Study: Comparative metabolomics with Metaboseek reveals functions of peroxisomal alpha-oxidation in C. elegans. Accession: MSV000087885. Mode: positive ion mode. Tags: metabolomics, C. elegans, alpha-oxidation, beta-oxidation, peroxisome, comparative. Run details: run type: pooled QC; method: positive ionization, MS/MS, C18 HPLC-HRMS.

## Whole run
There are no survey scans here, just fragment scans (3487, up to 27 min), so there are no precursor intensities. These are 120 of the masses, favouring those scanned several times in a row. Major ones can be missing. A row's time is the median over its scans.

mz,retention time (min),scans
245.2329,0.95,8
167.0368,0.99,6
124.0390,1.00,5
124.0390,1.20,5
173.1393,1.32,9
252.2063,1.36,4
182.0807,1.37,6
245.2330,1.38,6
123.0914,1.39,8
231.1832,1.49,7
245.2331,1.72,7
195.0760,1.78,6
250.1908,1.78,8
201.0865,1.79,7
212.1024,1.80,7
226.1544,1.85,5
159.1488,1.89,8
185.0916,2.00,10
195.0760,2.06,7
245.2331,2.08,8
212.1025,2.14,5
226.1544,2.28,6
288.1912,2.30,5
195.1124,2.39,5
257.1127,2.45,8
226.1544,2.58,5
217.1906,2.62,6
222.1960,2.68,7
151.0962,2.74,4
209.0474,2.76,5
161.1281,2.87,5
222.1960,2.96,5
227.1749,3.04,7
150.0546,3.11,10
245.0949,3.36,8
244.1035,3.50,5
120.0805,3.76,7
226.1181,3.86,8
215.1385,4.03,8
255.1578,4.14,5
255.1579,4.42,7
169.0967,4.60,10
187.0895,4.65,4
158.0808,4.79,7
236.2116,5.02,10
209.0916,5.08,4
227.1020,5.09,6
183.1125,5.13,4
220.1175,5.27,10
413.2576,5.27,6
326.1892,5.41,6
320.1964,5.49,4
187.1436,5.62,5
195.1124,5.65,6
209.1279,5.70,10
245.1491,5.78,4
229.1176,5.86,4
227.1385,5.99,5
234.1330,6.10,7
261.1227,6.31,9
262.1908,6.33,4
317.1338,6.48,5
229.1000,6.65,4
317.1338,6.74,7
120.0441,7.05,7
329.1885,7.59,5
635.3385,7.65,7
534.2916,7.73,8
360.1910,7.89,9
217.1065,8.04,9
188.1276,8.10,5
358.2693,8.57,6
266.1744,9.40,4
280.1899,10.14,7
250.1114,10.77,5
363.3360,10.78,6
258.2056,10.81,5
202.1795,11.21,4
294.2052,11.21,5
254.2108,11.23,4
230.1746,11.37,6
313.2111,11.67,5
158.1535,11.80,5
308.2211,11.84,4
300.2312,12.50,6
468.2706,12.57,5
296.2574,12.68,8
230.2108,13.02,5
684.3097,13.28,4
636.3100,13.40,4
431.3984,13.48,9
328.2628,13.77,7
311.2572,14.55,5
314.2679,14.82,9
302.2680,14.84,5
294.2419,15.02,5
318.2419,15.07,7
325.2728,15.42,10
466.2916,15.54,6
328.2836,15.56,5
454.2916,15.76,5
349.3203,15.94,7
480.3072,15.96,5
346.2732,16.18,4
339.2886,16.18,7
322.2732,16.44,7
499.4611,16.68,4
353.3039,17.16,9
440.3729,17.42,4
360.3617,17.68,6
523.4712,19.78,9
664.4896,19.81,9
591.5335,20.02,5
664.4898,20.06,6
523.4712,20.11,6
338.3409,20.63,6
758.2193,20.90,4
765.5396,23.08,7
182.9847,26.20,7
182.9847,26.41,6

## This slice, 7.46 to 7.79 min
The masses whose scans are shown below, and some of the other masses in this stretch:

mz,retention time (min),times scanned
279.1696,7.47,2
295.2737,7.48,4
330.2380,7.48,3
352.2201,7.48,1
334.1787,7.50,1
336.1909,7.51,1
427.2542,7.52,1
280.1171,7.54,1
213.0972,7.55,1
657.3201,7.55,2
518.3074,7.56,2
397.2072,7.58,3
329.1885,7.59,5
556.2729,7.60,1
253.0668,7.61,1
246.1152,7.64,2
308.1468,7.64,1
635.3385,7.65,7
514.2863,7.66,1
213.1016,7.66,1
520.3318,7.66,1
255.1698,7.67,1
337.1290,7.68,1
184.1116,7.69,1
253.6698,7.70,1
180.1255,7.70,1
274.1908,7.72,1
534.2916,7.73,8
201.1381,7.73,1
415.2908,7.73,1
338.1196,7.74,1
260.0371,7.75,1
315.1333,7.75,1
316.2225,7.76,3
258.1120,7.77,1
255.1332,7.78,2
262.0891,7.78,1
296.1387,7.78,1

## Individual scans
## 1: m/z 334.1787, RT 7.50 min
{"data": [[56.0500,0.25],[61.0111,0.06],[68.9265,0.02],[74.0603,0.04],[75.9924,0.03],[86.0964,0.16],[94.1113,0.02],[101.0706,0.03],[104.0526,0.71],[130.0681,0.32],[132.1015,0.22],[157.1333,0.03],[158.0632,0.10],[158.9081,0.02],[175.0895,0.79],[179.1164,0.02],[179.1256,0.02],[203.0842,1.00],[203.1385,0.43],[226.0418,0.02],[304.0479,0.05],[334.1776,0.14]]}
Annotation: C14H28N3O4S+; most likely C14H27N3O4S as [M+H]+. No structure assigned. Class: Carboxylic acids and derivatives.
Chance of each structure for C14H27N3O4S [M+H]+: Met-Ala-Leu, CSCCC(N)C(=O)NC(C)C(=O)NC(CC(C)C)C(=O)O 0.20 | Met-Ala-Ile, CCC(C)C(NC(=O)C(C)NC(=O)C(N)CCSC)C(=O)O 0.03 | not listed 0.77
Annotated peaks: 334.1776 = C14H28N3O4S+ (precursor) | 203.1385 = C9H19N2O3+ | 203.0842 = C8H15N2O2S+ | 175.0895 = C7H15N2OS+ | 158.0632 = C7H12NOS+ | 132.1015 = C6H14NO2+ | 130.0681 = C6H12NS+ | 104.0526 = C4H10NS+ | 86.0964 = C5H12N+ | 74.0603 = C3H8NO+ | 61.0111 = C2H5S+ | 56.0500 = C3H6N+

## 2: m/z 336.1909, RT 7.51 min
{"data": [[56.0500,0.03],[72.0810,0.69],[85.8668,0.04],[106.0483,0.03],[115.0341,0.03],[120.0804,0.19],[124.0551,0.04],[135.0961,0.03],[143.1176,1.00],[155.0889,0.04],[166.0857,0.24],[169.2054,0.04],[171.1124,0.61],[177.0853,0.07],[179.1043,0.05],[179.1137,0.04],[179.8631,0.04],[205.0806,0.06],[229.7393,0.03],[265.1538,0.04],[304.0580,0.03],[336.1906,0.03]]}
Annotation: [M+H]+ of C17H25N3O4; a weak lead is Ala-Val-Phe, CC(N)C(=O)NC(C(=O)NC(Cc1ccccc1)C(=O)O)C(C)C or something close to it. Class: Polypeptides.
Chance of each structure for C17H25N3O4 [M+H]+: Ala-Val-Phe, CC(N)C(=O)NC(C(=O)NC(Cc1ccccc1)C(=O)O)C(C)C 0.25 | Val-Ala-Phe, CC(NC(=O)C(N)C(C)C)C(=O)NC(Cc1ccccc1)C(=O)O 0.07 | not listed 0.68
Annotated peaks: 336.1906 = C17H26N3O4+ (precursor) | 171.1124 = C8H15N2O2+ | 166.0857 = C9H12NO2+ | 143.1176 = C7H15N2O+ | 120.0804 = C8H10N+ | 72.0810 = C4H10N+

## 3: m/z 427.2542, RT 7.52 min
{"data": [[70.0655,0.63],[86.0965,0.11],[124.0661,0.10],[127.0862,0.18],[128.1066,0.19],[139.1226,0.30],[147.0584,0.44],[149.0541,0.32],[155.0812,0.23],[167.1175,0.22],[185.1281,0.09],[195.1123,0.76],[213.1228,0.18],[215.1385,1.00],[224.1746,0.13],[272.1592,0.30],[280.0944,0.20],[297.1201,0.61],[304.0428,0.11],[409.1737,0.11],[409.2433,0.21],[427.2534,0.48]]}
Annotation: Ion formula probably C20H35N4O6+.
Annotated peaks: 427.2534 = C20H35N4O6+ (precursor) | 409.2433 = C20H33N4O5+ | 297.1201 = C14H19NO6+• | 280.0944 = C14H16O6+• | 272.1592 = C12H22N3O4+ | 224.1746 = C12H22N3O+ | 215.1385 = C10H19N2O3+ | 213.1228 = C10H17N2O3+ | 195.1123 = C10H15N2O2+ | 185.1281 = C9H17N2O2+ | 167.1175 = C9H15N2O+ | 155.0812 = C7H11N2O2+ | 139.1226 = C8H15N2+ | 128.1066 = C7H14NO+ | 127.0862 = C6H11N2O+ | 86.0965 = C5H12N+ | 70.0655 = C4H8N+

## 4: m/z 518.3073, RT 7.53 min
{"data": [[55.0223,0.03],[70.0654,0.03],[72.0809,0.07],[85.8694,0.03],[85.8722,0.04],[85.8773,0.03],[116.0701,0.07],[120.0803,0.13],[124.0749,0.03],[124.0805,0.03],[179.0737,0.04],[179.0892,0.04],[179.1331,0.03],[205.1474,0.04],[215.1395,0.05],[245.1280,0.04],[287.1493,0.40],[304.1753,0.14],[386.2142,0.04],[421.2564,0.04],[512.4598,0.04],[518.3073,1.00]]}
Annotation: Ion formula probably C25H40N7O5+.
Annotated peaks: 518.3073 = C25H40N7O5+ (precursor) | 386.2142 = C15H28N7O5+ | 304.1753 = C15H22N5O2+ | 287.1493 = C15H19N4O2+ | 245.1280 = C14H17N2O2+ | 215.1395 = C10H19N2O3+ | 124.0749 = C7H10NO+ | 120.0803 = C8H10N+ | 116.0701 = C5H10NO2+ | 72.0809 = C4H10N+ | 70.0654 = C4H8N+

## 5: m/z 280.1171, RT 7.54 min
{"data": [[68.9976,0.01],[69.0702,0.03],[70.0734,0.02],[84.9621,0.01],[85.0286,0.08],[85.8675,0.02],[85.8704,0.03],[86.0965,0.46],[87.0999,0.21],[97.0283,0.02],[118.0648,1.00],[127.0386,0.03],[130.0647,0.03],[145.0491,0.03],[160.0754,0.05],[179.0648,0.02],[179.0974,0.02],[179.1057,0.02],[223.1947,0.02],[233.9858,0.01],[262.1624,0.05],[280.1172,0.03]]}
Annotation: Ion formula probably C14H18NO5+.
Annotated peaks: 280.1172 = C14H18NO5+ (precursor) | 160.0754 = C10H10NO+ | 118.0648 = C8H8N+ | 86.0965 = C5H12N+ | 85.0286 = C4H5O2+

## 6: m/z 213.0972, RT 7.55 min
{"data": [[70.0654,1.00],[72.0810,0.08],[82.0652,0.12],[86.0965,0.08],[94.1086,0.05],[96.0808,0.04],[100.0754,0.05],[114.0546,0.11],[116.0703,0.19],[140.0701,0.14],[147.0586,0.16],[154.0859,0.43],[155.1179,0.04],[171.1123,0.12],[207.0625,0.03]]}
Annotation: By mass alone: 154.0859 C8H12NO2+, 140.0701 C7H10NO2+, 116.0703 C5H10NO2+, 114.0546 C5H8NO2+, 100.0754 C5H10NO+, 86.0965 C5H12N+, 82.0652 C5H8N+, 72.0810 C4H10N+, 70.0654 C4H8N+. Tentative formulas, best first: C8H13N4O3+, score 0.41.

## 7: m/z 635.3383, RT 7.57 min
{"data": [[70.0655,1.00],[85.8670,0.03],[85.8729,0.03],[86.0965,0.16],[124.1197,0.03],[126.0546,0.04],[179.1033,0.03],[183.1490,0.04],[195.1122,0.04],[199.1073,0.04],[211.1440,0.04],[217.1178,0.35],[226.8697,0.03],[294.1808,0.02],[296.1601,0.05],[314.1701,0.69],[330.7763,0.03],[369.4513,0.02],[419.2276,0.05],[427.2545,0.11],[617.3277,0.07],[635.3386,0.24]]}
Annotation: C30H47N6O9+; most likely C30H46N6O9 as [M+H]+. No structure assigned.
Chance of each structure for C30H46N6O9 [M+H]+: CC(C)CC(NC(=O)C1CCCN1C(=O)C1CCC(=O)N1)C(=O)N1CCCC1C(=O)N1CCCC1C(=O)NC(C(=O)O)C(C)O (in silico) 0.12 | not listed 0.88
Annotated peaks: 635.3386 = C30H47N6O9+ (precursor) | 617.3277 = C30H45N6O8+ | 427.2545 = C20H35N4O6+ | 314.1701 = C14H24N3O5+ | 296.1601 = C14H22N3O4+ | 217.1178 = C9H17N2O4+ | 199.1073 = C9H15N2O3+ | 195.1122 = C10H15N2O2+ | 183.1490 = C10H19N2O+ | 126.0546 = C6H8NO2+ | 86.0965 = C5H12N+ | 70.0655 = C4H8N+

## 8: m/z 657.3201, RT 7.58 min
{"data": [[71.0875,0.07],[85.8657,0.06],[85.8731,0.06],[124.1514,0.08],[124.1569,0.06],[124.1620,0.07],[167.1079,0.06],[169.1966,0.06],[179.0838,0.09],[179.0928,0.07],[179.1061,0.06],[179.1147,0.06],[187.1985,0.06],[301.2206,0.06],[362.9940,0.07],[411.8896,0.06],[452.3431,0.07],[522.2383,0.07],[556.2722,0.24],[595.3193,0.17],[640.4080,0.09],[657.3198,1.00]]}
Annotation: Ion formula probably C30H46N6NaO9+. This ion alone may not settle the call.

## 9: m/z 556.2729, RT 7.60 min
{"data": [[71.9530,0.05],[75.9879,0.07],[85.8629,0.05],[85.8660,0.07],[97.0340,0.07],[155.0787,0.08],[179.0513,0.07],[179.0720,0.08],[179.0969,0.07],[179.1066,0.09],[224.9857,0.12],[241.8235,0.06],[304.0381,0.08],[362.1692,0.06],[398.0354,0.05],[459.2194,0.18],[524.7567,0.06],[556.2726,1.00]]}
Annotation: C26H39N5NaO7+; most likely C26H39N5O7 as [M+Na]+. No structure assigned. This ion alone may not settle the call.
Annotated peaks: 556.2726 = C26H39N5NaO7+ (precursor) | 459.2194 = C21H32N4NaO6+ | 224.9857 = C4H2N4NaO6+ | 179.1066 = C11H15O2+ | 179.0720 = C13H9N+• | 155.0787 = C5H12N2NaO2+

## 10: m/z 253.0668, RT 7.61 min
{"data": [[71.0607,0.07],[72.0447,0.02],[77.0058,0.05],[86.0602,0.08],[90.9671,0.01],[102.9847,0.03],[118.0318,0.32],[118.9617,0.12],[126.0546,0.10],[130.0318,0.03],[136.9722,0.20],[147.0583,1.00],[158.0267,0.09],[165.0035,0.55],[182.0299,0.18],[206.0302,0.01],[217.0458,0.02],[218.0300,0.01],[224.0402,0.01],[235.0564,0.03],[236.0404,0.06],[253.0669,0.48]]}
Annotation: Composition C8H17N2O3S2+; not identified further. Class: Carboxylic acids and derivatives.
Annotated peaks: 253.0669 = C8H17N2O3S2+ (precursor) | 236.0404 = C8H14NO3S2+ | 182.0299 = C5H12NO2S2+ | 165.0035 = C5H9O2S2+ | 158.0267 = C6H8NO2S+ | 147.0583 = C5H11N2OS+ | 136.9722 = C3H5O2S2+ | 126.0546 = C6H8NO2+ | 118.9617 = C3H3OS2+ | 118.0318 = C4H8NOS+ | 86.0602 = C4H8NO+ | 77.0058 = C2H5OS+ | 71.0607 = C3H7N2+

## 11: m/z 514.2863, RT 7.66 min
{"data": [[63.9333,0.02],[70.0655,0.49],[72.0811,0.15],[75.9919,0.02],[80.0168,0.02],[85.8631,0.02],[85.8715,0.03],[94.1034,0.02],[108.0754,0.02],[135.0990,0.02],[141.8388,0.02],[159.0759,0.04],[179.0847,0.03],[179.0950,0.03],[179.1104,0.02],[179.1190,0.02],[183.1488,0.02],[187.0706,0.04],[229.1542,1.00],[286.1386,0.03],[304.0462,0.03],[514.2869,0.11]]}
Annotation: C23H40N5O8+; most likely C23H39N5O8 as [M+H]+. No structure assigned.
Annotated peaks: 514.2869 = C23H40N5O8+ (precursor) | 229.1542 = C11H21N2O3+ | 159.0759 = C6H11N2O3+ | 72.0811 = C4H10N+ | 70.0655 = C4H8N+

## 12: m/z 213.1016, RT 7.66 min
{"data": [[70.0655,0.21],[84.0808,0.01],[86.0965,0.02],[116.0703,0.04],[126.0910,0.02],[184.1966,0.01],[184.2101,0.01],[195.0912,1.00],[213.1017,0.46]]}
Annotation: C13H13N2O+; most likely C13H12N2O as [M+H]+. No structure assigned.
Chance of each structure for C13H12N2O [M+H]+: Cordysinin C, CC(O)c1nccc2c1[nH]c1ccccc12 0.17 | 2-(9H-beta-Carbolin-1-yl)ethanol, OCCc1nccc2c1[nH]c1ccccc12 0.05 | 1-(9H-pyrido[3,4-b]indol-3-yl)ethanol, CC(O)c1cc2c(cn1)[nH]c1ccccc12 0.03 | not listed 0.75
Annotated peaks: 213.1017 = C13H13N2O+ (precursor) | 195.0912 = C13H11N2+ | 70.0655 = C4H8N+

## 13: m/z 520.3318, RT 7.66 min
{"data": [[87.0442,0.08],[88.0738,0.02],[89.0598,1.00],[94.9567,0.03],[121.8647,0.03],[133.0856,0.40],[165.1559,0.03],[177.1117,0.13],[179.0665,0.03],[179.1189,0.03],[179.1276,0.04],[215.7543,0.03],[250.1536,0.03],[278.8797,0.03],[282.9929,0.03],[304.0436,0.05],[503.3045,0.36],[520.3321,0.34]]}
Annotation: [M+NH4]+ of C22H46O12: undecaethylene glycol, OCCOCCOCCOCCOCCOCCOCCOCCOCCOCCOCCO. Class: Organooxygen compounds.
Chance of each structure for C22H46O12 [M+NH4]+: undecaethylene glycol, OCCOCCOCCOCCOCCOCCOCCOCCOCCOCCOCCO 0.93 | not listed 0.07
Annotated peaks: 520.3321 = C22H50NO12+ (precursor) | 503.3045 = C22H47O12+ | 179.1276 = C8H19O4+ | 177.1117 = C8H17O4+ | 133.0856 = C6H13O3+ | 89.0598 = C4H9O2+ | 87.0442 = C4H7O2+

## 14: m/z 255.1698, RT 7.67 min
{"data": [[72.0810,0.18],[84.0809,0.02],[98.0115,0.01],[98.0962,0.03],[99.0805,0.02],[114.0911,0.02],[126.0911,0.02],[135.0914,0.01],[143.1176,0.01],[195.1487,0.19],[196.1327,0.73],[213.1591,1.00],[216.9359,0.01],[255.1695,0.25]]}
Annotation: C13H23N2O3+; most likely C13H22N2O3 as [M+H]+. No structure assigned.
Annotated peaks: 255.1695 = C13H23N2O3+ (precursor) | 213.1591 = C11H21N2O2+ | 196.1327 = C11H18NO2+ | 195.1487 = C11H19N2O+ | 72.0810 = C4H10N+

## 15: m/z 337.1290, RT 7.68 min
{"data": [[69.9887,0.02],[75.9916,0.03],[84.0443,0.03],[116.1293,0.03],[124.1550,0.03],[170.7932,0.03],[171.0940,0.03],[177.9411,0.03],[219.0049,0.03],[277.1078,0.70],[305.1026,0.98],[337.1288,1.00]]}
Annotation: C18H17N4O3+; most likely C18H16N4O3 as [M+H]+. No structure assigned.
Annotated peaks: 337.1288 = C18H17N4O3+ (precursor) | 305.1026 = C17H13N4O2+ | 277.1078 = C16H13N4O+

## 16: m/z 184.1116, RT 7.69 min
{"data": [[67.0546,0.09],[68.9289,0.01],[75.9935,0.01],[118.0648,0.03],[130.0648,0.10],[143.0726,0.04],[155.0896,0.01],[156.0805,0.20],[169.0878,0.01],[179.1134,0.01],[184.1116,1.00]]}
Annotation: Composition C13H14N+; not identified further.
Annotated peaks: 184.1116 = C13H14N+ (precursor) | 156.0805 = C11H10N+ | 143.0726 = C10H9N+• | 130.0648 = C9H8N+ | 118.0648 = C8H8N+ | 67.0546 = C5H7+

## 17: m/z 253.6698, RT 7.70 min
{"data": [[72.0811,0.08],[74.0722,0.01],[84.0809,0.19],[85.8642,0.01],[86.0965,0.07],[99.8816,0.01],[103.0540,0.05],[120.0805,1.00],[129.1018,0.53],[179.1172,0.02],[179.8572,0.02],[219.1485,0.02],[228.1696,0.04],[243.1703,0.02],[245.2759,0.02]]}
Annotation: Unknown.

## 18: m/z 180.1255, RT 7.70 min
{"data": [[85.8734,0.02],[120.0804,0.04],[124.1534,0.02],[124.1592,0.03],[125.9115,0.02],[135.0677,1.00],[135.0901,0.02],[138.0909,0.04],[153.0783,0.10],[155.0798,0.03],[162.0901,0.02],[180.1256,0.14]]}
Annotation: [M+H]+ of C6H18N3OP: Hexamethylphosphoramide, CN(C)P(=O)(N(C)C)N(C)C. Class: Organic phosphoric acids and derivatives.
Chance of each structure for C6H18N3OP [M+H]+: Hexamethylphosphoramide, CN(C)P(=O)(N(C)C)N(C)C 0.92 | not listed 0.08
Annotated peaks: 180.1256 = C6H19N3OP+ (precursor) | 135.0677 = C4H12N2OP+

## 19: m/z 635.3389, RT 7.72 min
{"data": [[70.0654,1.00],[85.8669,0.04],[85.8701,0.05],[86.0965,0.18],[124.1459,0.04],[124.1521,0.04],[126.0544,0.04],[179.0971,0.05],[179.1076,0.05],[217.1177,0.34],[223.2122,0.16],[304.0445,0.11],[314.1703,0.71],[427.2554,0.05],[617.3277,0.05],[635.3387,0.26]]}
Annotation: C30H47N6O9+; most likely C30H46N6O9 as [M+H]+. No structure assigned.
Chance of each structure for C30H46N6O9 [M+H]+: CC(C)CC(NC(=O)C1CCCN1C(=O)C1CCC(=O)N1)C(=O)N1CCCC1C(=O)N1CCCC1C(=O)NC(C(=O)O)C(C)O (in silico) 0.12 | not listed 0.88
Annotated peaks: 635.3387 = C30H47N6O9+ (precursor) | 617.3277 = C30H45N6O8+ | 314.1703 = C14H24N3O5+ | 304.0445 = C14H10NO7+ | 217.1177 = C9H17N2O4+ | 86.0965 = C5H12N+ | 70.0654 = C4H8N+

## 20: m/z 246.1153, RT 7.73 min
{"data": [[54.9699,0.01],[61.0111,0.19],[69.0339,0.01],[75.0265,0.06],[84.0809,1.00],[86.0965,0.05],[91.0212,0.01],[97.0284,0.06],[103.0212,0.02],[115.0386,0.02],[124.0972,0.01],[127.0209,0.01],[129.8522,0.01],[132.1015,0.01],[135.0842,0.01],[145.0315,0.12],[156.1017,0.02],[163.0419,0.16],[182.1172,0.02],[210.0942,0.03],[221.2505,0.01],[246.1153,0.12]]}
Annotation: C11H20NO3S+; most likely C11H19NO3S as [M+H]+. No structure assigned. Class: Organooxygen compounds.
Annotated peaks: 246.1153 = C11H20NO3S+ (precursor) | 163.0419 = C6H11O3S+ | 145.0315 = C6H9O2S+ | 97.0284 = C5H5O2+ | 86.0965 = C5H12N+ | 84.0809 = C5H10N+ | 75.0265 = C3H7S+ | 61.0111 = C2H5S+

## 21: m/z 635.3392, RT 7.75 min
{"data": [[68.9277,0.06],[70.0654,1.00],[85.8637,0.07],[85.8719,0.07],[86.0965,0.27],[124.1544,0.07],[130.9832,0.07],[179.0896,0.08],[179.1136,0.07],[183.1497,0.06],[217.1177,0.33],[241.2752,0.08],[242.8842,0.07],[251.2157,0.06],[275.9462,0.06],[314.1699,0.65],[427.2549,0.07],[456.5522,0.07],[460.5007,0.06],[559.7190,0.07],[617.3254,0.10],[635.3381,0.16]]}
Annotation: C30H47N6O9+; most likely C30H46N6O9 as [M+H]+. No structure assigned.
Chance of each structure for C30H46N6O9 [M+H]+: CC(C)CC(NC(=O)C1CCCN1C(=O)C1CCC(=O)N1)C(=O)N1CCCC1C(=O)N1CCCC1C(=O)NC(C(=O)O)C(C)O (in silico) 0.12 | not listed 0.88
Annotated peaks: 635.3381 = C30H47N6O9+ (precursor) | 427.2549 = C20H35N4O6+ | 314.1699 = C14H24N3O5+ | 217.1177 = C9H17N2O4+ | 183.1497 = C10H19N2O+ | 179.1136 = C5H15N4O3+ | 86.0965 = C5H12N+ | 70.0654 = C4H8N+

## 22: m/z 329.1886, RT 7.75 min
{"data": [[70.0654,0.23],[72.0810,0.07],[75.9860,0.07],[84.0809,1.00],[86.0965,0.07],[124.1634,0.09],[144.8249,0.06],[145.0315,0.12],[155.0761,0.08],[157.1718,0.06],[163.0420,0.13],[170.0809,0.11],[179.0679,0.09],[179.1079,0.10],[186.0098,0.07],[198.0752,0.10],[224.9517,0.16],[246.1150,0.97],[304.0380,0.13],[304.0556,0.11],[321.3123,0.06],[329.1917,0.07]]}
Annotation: Tentative formulas, best first: C16H29N2O3S+, score 0.60. If right, neutral C16H28N2O3S, [M+H]+. If C16H29N2O3S+: peaks explained: 246.1150 C11H20NO3S+, 170.0809 C8H12NO3+, 163.0420 C6H11O3S+, 145.0315 C6H9O2S+, 86.0965 C5H12N+, 84.0809 C5H10N+, 72.0810 C4H10N+, 70.0654 C4H8N+.

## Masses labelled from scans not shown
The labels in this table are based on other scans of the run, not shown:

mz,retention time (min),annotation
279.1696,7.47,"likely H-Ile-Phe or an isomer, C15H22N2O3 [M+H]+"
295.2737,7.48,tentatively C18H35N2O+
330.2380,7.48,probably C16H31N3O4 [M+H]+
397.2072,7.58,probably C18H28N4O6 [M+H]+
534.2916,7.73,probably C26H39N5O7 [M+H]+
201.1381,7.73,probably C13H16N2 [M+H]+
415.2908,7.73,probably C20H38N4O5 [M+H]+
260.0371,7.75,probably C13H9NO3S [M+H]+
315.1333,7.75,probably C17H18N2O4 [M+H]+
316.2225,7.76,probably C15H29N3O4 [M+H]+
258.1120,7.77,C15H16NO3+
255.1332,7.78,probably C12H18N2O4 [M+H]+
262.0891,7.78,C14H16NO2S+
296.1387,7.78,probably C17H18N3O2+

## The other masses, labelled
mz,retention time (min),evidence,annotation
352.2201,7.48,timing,probably [M+Na]+ of the molecule that gives 330.2380 (C16H31N3O4)
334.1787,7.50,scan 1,probably C14H27N3O4S [M+H]+
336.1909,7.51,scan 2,"tentatively Ala-Val-Phe or an isomer, C17H25N3O4 [M+H]+"
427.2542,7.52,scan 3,tentatively C20H35N4O6+
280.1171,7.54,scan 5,tentatively C14H18NO5+
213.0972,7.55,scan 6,unknown
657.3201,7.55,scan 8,tentatively C30H46N6NaO9+
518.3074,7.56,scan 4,tentatively C25H40N7O5+
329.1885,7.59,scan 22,unknown
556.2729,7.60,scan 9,probably C26H39N5O7 [M+Na]+
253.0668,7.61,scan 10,C8H17N2O3S2+
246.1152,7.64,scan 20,probably C11H19NO3S [M+H]+
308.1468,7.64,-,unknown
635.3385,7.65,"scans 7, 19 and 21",probably C30H46N6O9 [M+H]+
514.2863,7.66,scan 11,probably C23H39N5O8 [M+H]+
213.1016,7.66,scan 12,probably C13H12N2O [M+H]+
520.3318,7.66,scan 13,"undecaethylene glycol, C22H46O12 [M+NH4]+, usually a lab contaminant"
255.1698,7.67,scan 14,probably C13H22N2O3 [M+H]+
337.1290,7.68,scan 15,probably C18H16N4O3 [M+H]+
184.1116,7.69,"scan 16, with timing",probably [M+H-NH3]+ of the molecule that gives 201.1381 (C13H16N2)
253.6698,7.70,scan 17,unknown
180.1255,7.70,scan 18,"Hexamethylphosphoramide, C6H18N3OP [M+H]+, usually a lab contaminant"
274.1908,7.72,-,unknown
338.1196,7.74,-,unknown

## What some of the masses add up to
- At 7.48 min, 2 masses probably come from one molecule, C16H31N3O4: 330.2380 [M+H]+ and 352.2201 [M+Na]+.
- At 7.73 min, 2 masses probably come from one molecule, C13H16N2: 201.1381 [M+H]+ and 184.1116 [M+H-NH3]+.